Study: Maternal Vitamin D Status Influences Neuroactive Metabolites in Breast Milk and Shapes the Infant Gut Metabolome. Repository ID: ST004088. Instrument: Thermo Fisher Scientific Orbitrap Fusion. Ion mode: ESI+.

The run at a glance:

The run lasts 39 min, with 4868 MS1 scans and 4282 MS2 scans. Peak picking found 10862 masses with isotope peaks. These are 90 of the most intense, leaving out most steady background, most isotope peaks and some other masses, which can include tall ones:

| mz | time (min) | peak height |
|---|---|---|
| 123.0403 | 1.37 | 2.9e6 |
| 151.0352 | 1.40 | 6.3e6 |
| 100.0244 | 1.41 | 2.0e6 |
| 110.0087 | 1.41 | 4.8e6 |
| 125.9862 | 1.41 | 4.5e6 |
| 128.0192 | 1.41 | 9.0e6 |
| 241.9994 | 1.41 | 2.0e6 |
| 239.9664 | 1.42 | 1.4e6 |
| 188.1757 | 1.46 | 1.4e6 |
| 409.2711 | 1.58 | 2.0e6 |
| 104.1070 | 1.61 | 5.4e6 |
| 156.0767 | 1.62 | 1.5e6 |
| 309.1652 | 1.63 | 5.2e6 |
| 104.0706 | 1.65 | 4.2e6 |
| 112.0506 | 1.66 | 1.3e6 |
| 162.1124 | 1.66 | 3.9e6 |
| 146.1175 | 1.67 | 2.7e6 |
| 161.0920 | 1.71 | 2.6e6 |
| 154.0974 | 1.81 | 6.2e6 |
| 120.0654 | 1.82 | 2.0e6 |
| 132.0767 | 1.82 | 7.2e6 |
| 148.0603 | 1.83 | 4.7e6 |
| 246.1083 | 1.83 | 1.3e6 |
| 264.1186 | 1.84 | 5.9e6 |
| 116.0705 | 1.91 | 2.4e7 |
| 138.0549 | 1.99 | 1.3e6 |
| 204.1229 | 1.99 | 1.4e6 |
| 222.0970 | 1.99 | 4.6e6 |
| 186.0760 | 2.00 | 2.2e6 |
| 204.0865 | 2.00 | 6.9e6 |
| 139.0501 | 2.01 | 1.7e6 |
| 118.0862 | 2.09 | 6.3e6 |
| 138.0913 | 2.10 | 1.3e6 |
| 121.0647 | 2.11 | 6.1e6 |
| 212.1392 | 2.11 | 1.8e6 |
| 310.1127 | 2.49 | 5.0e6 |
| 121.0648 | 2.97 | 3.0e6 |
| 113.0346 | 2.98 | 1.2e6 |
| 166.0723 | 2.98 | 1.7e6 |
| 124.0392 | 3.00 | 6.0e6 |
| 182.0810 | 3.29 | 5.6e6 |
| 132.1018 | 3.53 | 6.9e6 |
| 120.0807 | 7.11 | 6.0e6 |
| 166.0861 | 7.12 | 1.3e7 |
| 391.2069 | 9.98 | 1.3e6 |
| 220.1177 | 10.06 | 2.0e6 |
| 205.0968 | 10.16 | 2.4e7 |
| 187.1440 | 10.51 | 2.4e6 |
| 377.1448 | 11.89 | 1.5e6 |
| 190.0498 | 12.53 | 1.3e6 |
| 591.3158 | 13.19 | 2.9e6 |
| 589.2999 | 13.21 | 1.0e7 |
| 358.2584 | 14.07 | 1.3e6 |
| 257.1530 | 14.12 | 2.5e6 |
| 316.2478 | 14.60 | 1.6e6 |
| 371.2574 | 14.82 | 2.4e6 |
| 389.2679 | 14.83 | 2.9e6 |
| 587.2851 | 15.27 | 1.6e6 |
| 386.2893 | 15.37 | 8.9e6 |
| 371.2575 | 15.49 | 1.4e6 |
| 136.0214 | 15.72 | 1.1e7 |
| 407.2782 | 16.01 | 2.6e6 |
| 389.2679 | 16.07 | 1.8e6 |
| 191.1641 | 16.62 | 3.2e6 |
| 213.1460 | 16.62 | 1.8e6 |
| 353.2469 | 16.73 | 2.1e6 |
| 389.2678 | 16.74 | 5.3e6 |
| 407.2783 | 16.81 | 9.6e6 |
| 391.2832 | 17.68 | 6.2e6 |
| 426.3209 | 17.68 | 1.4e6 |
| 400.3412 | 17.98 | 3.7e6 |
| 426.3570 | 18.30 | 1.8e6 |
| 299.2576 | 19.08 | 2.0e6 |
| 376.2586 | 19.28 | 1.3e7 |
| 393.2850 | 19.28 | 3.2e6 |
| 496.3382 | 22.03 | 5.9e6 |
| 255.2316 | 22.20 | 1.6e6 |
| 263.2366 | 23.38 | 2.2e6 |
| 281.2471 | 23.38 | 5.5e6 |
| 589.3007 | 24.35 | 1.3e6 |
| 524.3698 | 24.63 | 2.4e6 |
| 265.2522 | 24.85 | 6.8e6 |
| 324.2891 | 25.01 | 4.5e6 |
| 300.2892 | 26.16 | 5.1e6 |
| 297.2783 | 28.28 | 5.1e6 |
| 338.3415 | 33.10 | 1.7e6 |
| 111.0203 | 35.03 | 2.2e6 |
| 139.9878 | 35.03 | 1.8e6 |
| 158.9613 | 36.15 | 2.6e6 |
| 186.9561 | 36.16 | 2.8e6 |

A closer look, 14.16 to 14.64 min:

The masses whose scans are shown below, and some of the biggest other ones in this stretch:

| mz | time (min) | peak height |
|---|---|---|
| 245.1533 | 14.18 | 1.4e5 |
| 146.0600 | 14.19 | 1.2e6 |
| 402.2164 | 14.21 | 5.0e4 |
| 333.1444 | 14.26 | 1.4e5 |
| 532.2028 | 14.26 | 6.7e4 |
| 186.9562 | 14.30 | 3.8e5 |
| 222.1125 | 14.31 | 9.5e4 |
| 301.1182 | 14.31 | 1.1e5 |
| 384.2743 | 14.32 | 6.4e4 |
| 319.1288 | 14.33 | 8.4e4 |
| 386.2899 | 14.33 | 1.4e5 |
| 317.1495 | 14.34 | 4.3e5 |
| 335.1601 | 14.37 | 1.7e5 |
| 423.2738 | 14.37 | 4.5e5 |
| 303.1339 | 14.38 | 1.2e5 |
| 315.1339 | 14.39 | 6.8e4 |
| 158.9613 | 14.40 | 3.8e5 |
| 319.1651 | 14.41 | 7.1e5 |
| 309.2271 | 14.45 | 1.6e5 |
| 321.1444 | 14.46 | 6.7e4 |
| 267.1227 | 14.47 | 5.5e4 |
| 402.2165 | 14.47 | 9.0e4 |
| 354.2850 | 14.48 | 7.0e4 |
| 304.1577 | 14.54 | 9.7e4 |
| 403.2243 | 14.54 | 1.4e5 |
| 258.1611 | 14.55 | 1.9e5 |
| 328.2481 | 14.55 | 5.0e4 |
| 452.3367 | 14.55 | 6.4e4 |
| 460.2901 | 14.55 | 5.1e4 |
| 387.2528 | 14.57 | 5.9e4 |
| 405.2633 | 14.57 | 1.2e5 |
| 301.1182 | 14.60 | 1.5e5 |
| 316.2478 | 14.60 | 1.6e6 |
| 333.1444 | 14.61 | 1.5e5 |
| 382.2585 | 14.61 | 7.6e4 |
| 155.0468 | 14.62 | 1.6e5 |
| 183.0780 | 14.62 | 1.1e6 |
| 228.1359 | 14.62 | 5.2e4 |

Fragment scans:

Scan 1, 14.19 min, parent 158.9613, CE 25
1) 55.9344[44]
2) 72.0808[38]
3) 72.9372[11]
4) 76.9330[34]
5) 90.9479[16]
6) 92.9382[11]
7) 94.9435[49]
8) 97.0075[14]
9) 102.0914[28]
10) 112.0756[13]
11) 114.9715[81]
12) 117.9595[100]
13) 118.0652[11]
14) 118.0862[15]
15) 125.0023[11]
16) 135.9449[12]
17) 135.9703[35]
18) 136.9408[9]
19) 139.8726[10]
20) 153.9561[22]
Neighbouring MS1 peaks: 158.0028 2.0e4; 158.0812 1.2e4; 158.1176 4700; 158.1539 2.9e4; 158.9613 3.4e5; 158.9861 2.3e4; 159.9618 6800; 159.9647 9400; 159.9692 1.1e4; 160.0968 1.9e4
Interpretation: Reads as salt cluster ion.

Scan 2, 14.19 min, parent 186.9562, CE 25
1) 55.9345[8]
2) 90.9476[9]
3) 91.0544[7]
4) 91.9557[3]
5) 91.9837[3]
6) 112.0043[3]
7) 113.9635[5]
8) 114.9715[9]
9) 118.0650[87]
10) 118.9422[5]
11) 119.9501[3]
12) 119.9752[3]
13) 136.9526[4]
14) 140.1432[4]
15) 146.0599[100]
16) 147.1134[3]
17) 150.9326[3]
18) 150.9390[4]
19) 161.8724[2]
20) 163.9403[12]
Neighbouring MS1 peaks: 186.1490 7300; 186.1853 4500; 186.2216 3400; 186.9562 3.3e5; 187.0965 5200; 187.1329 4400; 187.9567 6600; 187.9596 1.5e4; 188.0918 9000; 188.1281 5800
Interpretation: Reads as inorganic or metal-containing ion.

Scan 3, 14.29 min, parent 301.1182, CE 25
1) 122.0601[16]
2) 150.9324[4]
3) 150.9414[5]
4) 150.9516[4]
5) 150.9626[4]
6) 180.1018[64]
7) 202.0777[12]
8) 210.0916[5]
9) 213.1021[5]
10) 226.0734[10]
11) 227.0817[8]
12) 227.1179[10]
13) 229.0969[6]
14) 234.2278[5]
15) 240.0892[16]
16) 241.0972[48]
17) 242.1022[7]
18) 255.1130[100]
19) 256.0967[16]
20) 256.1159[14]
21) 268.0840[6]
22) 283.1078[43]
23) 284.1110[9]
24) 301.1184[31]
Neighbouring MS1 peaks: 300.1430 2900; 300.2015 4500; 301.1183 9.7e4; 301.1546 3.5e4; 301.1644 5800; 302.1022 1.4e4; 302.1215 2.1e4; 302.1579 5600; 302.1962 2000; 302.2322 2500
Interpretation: Composition C16H17N2O4+; not identified further.
Peak assignments: 122.0601: C7H8NO+ (C9H9NO3 lost); 180.1018: C10H14NO2+ (C6H3NO2 lost); 210.0916: C14H12NO+ (C2H5NO3 lost); 213.1021: C13H13N2O+ (C3H4O3 lost); 227.0817: C13H11N2O2+ (C3H6O2 lost); 227.1179: C14H15N2O+ (C2H2O3 lost); 229.0969: C13H13N2O2+ (C3H4O2 lost); 240.0892: C14H12N2O2+•; 241.0972: C14H13N2O2+ (C2H4O2 lost); 255.1130: C15H15N2O2+ (CH2O2 lost); 256.0967: C15H14NO3+ (CH3NO lost); 283.1078: C16H15N2O3+ (H2O lost); 301.1184: C16H17N2O4+ precursor

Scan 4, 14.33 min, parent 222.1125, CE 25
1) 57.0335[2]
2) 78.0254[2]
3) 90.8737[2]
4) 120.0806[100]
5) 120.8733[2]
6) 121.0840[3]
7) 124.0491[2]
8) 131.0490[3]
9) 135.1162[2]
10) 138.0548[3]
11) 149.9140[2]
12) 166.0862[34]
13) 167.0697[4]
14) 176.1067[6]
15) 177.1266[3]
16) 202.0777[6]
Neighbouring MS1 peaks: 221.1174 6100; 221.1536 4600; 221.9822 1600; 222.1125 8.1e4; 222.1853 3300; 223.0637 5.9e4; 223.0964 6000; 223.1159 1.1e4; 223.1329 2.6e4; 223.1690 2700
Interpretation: Level 2: C12H15NO3 | [M+H]+ | CCC(=O)NC(Cc1ccccc1)C(=O)O Isomers are not excluded.
Peak assignments: 57.0335: C3H5O+ (C9H11NO2 lost); 120.0806: C8H10N+ phenylalanine immonium; 131.0490: C9H7O+ (C3H9NO2 lost); 166.0862: C9H12NO2+ (*NC(Cc1ccccc1)C(=O)O); 176.1067: C11H14NO+ (CH2O2 lost)

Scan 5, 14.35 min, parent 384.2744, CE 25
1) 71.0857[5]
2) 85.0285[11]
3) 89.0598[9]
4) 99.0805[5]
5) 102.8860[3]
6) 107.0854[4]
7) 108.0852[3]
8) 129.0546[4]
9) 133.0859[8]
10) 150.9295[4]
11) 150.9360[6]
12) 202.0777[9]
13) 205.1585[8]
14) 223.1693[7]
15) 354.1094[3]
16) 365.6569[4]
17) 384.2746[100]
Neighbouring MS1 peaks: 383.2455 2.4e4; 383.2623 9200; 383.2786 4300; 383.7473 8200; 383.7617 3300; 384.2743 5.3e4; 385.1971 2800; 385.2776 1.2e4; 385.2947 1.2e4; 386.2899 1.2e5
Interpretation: Best ion formula, uncertain: C21H38NO5+.
Peak assignments: 71.0857: C5H11+; 85.0285: C4H5O2+; 99.0805: C6H11O+; 107.0854: C8H11+; 129.0546: C6H9O3+; 205.1585: C14H21O+ (C7H17NO4 lost); 223.1693: C14H23O2+ (C7H15NO3 lost); 384.2746: C21H38NO5+ precursor

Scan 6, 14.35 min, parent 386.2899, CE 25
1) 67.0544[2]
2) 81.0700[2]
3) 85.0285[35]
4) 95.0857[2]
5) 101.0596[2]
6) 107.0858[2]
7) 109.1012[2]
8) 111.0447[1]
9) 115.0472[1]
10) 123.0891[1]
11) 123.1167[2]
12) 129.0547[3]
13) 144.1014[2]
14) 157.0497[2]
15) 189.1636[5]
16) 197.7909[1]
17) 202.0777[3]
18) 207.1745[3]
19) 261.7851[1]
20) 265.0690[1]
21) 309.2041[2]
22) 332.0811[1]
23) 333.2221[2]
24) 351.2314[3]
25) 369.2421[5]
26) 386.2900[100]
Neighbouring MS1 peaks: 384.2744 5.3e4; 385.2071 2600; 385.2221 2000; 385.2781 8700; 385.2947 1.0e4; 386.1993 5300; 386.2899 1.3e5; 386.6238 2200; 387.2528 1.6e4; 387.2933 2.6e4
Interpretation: Lipid: CAR 14:1;O (C21H39NO5, [M+H]+).
Peak assignments: 67.0544: C5H7+; 81.0700: C6H9+; 85.0285: C4H5O2+; 95.0857: C7H11+; 101.0596: C5H9O2+; 107.0858: C8H11+; 109.1012: C8H13+; 123.1167: C9H15+; 129.0547: C6H9O3+; 144.1014: C7H14NO2+; 157.0497: C7H9O4+; 189.1636: C14H21+; 207.1745: C14H23O+ (C7H17NO4 lost); 386.2900: C21H40NO5+ precursor

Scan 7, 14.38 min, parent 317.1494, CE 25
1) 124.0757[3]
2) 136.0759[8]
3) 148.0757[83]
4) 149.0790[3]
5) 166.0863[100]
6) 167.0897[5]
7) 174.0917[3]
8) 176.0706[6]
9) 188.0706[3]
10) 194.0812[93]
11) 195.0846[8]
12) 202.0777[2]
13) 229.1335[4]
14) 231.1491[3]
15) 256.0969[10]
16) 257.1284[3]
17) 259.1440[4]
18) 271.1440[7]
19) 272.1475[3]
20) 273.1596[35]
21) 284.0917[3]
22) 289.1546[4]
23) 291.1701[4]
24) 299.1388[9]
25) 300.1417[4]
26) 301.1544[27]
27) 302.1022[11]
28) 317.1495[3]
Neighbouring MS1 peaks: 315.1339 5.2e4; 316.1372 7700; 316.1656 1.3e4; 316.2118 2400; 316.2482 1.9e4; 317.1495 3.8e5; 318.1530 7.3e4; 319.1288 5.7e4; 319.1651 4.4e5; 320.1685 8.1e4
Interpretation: Composition C17H21N2O4+; not identified further.
Peak assignments: 136.0759: C8H10NO+ (C9H11NO3 lost); 148.0757: C9H10NO+ (C8H11NO3 lost); 166.0863: C9H12NO2+ (C8H9NO2 lost); 176.0706: C10H10NO2+ (C7H11NO2 lost); 194.0812: C10H12NO3+ (C7H9NO lost); 229.1335: C14H17N2O+ (C3H4O3 lost); 256.0969: C15H14NO3+ (C2H7NO lost); 271.1440: C16H19N2O2+ (CH2O2 lost); 273.1596: C16H21N2O2+ (CO2 lost); 299.1388: C17H19N2O3+ (H2O lost); 317.1495: C17H21N2O4+ precursor

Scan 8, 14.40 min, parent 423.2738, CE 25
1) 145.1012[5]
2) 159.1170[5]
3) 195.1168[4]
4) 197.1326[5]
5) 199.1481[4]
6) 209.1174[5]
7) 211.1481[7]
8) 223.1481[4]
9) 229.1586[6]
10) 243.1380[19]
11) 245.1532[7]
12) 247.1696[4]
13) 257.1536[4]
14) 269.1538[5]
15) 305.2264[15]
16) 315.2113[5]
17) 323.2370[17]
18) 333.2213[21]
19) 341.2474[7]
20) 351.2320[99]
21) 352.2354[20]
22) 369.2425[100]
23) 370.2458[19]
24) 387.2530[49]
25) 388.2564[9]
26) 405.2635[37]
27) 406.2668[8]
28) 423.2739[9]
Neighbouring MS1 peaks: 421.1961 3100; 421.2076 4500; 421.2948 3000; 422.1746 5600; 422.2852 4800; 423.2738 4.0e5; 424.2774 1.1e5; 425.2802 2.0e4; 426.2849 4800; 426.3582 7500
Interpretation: Level 3: related to the [M+H]+ ion of a known compound, CCC(CO)OC(=O)CCC(C)C1CCC2C3C(=O)CC4CC(O)CCC4(C)C3CC(=O)C12C, with -C4H6 (-54.0470 Da). Formula C24H38O6, [M+H]+. The formula is firmer than the structure.
Peak assignments: 145.1012: C11H13+; 159.1170: C12H15+; 195.1168: C15H15+; 197.1326: C15H17+; 199.1481: C15H19+; 211.1481: C16H19+; 223.1481: C17H19+; 229.1586: C16H21O+ (C8H18O5 lost); 305.2264: C23H29+; 323.2370: C23H31O+; 333.2213: C24H29O+; 341.2474: C23H33O2+; 351.2320: C24H31O2+; 369.2425: C24H33O3+ (3 H2O lost); 387.2530: C24H35O4+ (2 H2O lost); 405.2635: C24H37O5+ (H2O lost); 423.2739: C24H39O6+ precursor

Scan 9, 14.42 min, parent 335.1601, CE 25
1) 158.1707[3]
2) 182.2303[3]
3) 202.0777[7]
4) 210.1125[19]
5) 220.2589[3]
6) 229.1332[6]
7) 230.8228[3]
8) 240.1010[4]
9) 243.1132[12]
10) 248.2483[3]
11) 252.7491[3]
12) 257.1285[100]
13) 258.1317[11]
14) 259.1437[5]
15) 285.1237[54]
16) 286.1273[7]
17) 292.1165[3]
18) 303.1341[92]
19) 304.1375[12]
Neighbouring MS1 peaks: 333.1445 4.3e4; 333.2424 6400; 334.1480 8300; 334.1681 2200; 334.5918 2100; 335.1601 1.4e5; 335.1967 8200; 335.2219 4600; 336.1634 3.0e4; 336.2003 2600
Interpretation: Ion C17H23N2O5+, likely [M+H]+ of C17H22N2O5; structure open.
Peak assignments: 210.1125: C11H16NO3+ (C6H7NO2 lost); 229.1332: C14H17N2O+ (C3H6O4 lost); 243.1132: C14H15N2O2+ (C3H8O3 lost); 257.1285: C15H17N2O2+ (C2H6O3 lost); 259.1437: C15H19N2O2+ (C2H4O3 lost); 285.1237: C16H17N2O3+; 303.1341: C16H19N2O4+ (CH4O lost)

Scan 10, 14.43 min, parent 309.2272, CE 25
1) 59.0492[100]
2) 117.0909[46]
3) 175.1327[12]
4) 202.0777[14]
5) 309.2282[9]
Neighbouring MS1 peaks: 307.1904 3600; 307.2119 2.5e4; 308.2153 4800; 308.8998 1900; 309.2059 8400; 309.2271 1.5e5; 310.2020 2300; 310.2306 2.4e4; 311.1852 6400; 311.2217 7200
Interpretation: Ion C15H33O6+, likely [M+H]+ of C15H32O6; structure open. Likely class: Organooxygen compounds.
Peak assignments: 59.0492: C3H7O+; 117.0909: C6H13O2+ (C9H20O4 lost); 175.1327: C9H19O3+ (C6H14O3 lost); 309.2282: C15H33O6+ precursor

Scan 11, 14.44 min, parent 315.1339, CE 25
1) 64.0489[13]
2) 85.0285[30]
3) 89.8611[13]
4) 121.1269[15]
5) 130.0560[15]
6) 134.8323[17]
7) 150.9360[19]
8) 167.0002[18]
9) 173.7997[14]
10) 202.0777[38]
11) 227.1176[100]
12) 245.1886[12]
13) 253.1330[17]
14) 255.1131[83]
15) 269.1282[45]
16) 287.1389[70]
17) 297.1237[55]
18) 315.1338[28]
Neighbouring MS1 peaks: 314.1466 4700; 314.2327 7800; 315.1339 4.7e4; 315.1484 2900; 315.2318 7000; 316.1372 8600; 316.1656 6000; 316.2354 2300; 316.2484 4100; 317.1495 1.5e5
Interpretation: Ion C17H19N2O4+, likely [M+H]+ of C17H18N2O4; structure open.
Peak assignments: 85.0285: C4H5O2+; 227.1176: C14H15N2O+ (C3H4O3 lost); 253.1330: C16H17N2O+ (CH2O3 lost); 255.1131: C15H15N2O2+ (C2H4O2 lost); 269.1282: C16H17N2O2+ (CH2O2 lost); 287.1389: C16H19N2O3+ (CO lost); 297.1237: C17H17N2O3+ (H2O lost); 315.1338: C17H19N2O4+ precursor

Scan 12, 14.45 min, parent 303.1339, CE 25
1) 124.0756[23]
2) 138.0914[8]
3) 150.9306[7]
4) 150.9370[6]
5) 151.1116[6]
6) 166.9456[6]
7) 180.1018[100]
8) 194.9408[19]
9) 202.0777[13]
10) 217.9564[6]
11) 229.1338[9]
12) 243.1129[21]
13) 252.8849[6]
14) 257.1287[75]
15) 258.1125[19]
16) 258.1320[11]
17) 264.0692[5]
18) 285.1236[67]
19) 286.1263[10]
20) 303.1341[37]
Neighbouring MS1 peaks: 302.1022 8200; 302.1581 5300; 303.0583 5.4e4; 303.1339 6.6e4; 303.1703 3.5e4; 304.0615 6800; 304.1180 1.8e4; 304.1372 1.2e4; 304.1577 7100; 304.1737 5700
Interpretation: Appears at about the same time as scan 9, whose fragments include this mass, so it may be a piece broken off in the ion source. Without that clue: Ion C16H19N2O4+, likely [M+H]+ of C16H18N2O4; structure open. The spectrum may be mixed.
Structure candidates for C16H18N2O4 [M+H]+, most likely first: C=CC1=C(C)C(=CC2=C(C)C(CCC(=O)O)C(=O)N2)NC1=O (13%); something else (87%)
Peak assignments: 124.0756: C7H10NO+ (C9H9NO3 lost); 138.0914: C8H12NO+ (C8H7NO3 lost); 151.1116: C10H15O+ (C6H4N2O3 lost); 180.1018: C10H14NO2+ (C6H5NO2 lost); 229.1338: C14H17N2O+ (C2H2O3 lost); 243.1129: C14H15N2O2+ (C2H4O2 lost); 257.1287: C15H17N2O2+ (CH2O2 lost); 258.1125: C15H16NO3+ (CH3NO lost); 285.1236: C16H17N2O3+ (H2O lost); 303.1341: C16H19N2O4+ precursor

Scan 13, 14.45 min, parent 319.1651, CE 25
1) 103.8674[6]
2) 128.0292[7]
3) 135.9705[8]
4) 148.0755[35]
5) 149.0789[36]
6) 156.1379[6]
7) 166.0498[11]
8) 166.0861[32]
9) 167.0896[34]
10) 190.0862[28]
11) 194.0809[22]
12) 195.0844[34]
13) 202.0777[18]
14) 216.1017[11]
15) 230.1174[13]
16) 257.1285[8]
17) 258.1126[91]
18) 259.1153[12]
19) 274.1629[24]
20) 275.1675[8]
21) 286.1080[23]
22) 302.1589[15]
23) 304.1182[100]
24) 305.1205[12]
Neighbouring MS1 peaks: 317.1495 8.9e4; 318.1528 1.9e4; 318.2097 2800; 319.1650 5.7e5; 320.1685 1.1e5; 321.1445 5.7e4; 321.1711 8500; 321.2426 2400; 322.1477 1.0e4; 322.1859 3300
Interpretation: Composition C17H23N2O4+; not identified further. This scan alone may not settle the call. Much of the strong signal is not assigned to this ion.

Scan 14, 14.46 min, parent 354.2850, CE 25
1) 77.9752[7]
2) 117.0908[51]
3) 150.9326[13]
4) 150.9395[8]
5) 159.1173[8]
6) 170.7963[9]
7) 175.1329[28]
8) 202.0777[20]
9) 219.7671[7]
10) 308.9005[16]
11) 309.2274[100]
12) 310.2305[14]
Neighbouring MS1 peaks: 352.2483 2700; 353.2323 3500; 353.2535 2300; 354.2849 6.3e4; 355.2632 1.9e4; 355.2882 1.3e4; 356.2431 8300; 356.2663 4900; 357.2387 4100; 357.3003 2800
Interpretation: Ion C17H40NO6+, likely [M+NH4]+ of C17H36O6; structure open. This scan alone may not settle the call.
Structure candidates for C17H36O6 [M+NH4]+, most likely first: CCOCC(C)OCC(C)OCC(C)OCC(C)OCC(C)O (11%); CCOC(C)COC(C)COC(C)COC(C)COC(C)CO (4%); something else (85%)
Peak assignments: 117.0908: C6H13O2+; 159.1173: C12H15+; 175.1329: C9H19O3+; 309.2274: C15H33O6+ (C2H7N lost)

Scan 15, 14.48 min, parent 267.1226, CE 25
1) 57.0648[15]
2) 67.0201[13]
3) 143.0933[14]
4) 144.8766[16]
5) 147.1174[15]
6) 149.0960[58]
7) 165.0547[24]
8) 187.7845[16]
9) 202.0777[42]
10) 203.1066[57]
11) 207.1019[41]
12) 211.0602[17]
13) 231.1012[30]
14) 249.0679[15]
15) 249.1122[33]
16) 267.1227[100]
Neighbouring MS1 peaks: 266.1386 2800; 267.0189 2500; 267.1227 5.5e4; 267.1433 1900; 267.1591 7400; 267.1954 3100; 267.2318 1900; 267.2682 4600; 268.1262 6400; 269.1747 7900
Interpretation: Best ion formula, uncertain: C14H19O5+.
Structure candidates for C14H18O5 [M+H]+, most likely first: 6-(2,5-dimethoxyphenyl)-6-oxohexanoic acid, COc1ccc(OC)c(C(=O)CCCCC(=O)O)c1 (29%); 6-(2,3-dimethoxyphenyl)-6-oxohexanoic acid, COc1cccc(C(=O)CCCCC(=O)O)c1OC (4%); 6-(2,6-dimethoxyphenyl)-6-oxohexanoic acid, COc1cccc(OC)c1C(=O)CCCCC(=O)O (4%); something else (63%)
Peak assignments: 147.1174: C11H15+ (C3H4O5 lost); 149.0960: C10H13O+ (C4H6O4 lost); 165.0547: C9H9O3+ (C5H10O2 lost); 203.1066: C13H15O2+ (CH2O2 + H2O lost); 207.1019: C12H15O3+ (C2H4O2 lost); 211.0602: C10H11O5+ (C4H8 lost); 231.1012: C14H15O3+ (2 H2O lost); 249.1122: C14H17O4+ (H2O lost); 267.1227: C14H19O5+ precursor

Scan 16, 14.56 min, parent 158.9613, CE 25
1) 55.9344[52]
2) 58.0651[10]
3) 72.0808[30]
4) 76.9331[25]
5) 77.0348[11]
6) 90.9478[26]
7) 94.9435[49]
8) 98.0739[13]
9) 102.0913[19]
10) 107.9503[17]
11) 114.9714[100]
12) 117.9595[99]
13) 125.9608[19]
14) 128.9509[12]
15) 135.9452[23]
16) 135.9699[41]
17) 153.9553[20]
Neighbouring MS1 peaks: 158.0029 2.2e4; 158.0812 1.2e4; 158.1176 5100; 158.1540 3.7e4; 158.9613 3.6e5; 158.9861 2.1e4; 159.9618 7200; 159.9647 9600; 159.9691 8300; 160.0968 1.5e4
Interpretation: Reads as salt cluster ion.

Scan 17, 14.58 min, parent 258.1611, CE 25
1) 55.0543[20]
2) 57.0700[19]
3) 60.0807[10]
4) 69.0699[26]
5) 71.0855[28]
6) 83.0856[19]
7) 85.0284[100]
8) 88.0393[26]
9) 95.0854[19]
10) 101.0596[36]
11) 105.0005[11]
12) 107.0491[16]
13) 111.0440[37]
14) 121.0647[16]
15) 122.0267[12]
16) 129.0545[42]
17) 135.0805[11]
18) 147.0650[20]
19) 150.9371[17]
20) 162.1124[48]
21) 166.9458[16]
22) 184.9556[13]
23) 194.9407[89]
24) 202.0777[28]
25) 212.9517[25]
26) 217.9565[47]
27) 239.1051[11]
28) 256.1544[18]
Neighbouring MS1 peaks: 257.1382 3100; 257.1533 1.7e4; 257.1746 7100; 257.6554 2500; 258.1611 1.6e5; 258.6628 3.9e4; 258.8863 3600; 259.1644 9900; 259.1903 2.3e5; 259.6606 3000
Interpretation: Reads as multiply charged ion. Another ion of the same compound would help confirm this.

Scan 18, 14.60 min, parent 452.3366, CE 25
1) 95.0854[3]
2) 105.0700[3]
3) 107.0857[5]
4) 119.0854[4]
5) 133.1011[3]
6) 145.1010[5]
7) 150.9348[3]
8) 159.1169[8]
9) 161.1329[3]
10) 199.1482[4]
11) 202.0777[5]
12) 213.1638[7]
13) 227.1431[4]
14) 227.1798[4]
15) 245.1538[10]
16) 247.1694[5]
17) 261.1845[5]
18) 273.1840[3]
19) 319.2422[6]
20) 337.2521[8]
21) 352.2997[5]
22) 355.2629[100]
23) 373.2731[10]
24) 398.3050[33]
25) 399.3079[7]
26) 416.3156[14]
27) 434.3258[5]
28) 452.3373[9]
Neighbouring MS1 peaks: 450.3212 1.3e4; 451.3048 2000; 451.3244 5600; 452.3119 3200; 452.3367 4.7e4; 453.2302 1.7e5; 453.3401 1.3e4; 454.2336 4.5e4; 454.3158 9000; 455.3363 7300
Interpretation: Ion C26H46NO5+, likely [M+H]+ of C26H45NO5; structure open. Likely class: Steroids and steroid derivatives.
Structure candidates for C26H45NO5 [M+H]+, most likely first: CC(CCC(=O)O)C1CCC2C3C(O)CC4CC(OCCN)CCC4(C)C3CC(O)C12C (15%); CC(CCC(=O)O)C1CCC2C3C(O)CC4CC(NCCO)CCC4(C)C3CC(O)C12C (in silico) (10%); something else (75%)
Peak assignments: 107.0857: C8H11+; 145.1010: C11H13+; 159.1169: C12H15+; 213.1638: C16H21+; 227.1431: C16H19O+; 245.1538: C16H21O2+; 247.1694: C16H23O2+; 261.1845: C17H25O2+ (C9H21NO3 lost); 319.2422: C24H31+; 337.2521: C24H33O+; 352.2997: C25H38N+; 355.2629: C24H35O2+; 373.2731: C24H37O3+; 398.3050: C26H40NO2+ (3 H2O lost); 416.3156: C26H42NO3+ (2 H2O lost); 434.3258: C26H44NO4+ (H2O lost); 452.3373: C26H46NO5+ precursor

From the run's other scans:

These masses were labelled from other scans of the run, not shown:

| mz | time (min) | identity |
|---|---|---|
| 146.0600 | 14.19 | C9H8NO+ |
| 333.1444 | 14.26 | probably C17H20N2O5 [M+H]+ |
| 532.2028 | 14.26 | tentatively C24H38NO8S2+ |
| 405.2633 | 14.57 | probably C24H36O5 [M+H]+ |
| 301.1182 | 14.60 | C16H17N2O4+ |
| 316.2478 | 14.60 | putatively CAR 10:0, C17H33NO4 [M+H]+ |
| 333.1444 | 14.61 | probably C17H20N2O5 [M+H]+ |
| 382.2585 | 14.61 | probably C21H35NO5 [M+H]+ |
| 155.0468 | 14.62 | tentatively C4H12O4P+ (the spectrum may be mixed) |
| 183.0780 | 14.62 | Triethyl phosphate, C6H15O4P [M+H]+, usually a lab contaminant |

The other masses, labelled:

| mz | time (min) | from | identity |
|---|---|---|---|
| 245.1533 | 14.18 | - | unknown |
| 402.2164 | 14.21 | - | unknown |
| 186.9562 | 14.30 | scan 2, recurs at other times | probably an inorganic or metal-containing ion (perhaps background, or a peak's tail) |
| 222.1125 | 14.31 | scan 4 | putatively CCC(=O)NC(Cc1ccccc1)C(=O)O, C12H15NO3 [M+H]+ |
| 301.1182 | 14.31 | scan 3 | C16H17N2O4+ |
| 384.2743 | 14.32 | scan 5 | tentatively C21H38NO5+ |
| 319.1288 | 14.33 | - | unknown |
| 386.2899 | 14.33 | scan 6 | CAR 14:1;O, C21H39NO5 [M+H]+ |
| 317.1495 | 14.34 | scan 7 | C17H21N2O4+ |
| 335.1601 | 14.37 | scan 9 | probably C17H22N2O5 [M+H]+ |
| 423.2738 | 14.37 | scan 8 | probably C24H38O6 [M+H]+ |
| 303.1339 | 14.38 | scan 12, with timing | C16H19N2O4+, probably an in-source fragment of the molecule that gives 335.1601 (C17H22N2O5) |
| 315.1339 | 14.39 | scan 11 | probably C17H18N2O4 [M+H]+ |
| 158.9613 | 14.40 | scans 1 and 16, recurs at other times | probably a salt cluster ion (perhaps background, or a peak's tail) |
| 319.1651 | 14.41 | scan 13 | probably C17H23N2O4+ (the spectrum may be mixed) |
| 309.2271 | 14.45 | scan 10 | probably C15H32O6 [M+H]+ |
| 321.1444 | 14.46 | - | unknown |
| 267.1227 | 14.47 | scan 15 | tentatively C14H19O5+ |
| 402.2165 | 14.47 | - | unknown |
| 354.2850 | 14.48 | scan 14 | probably C17H36O6 [M+NH4]+ |
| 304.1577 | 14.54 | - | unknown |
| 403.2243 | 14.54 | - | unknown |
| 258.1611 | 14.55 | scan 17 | probably a multiply charged ion |
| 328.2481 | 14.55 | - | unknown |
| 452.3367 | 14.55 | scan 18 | probably C26H45NO5 [M+H]+ |
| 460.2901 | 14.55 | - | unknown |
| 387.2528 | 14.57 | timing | probably [M+H-H2O]+ of the molecule that gives 405.2633 (C24H36O5) |
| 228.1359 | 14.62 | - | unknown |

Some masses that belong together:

- At 14.37 min, 2 masses probably come from one molecule, C17H22N2O5: 335.1601 [M+H]+ and 303.1339 fragment.
- At 14.57 min, 2 masses probably come from one molecule, C24H36O5: 405.2633 [M+H]+ and 387.2528 [M+H-H2O]+.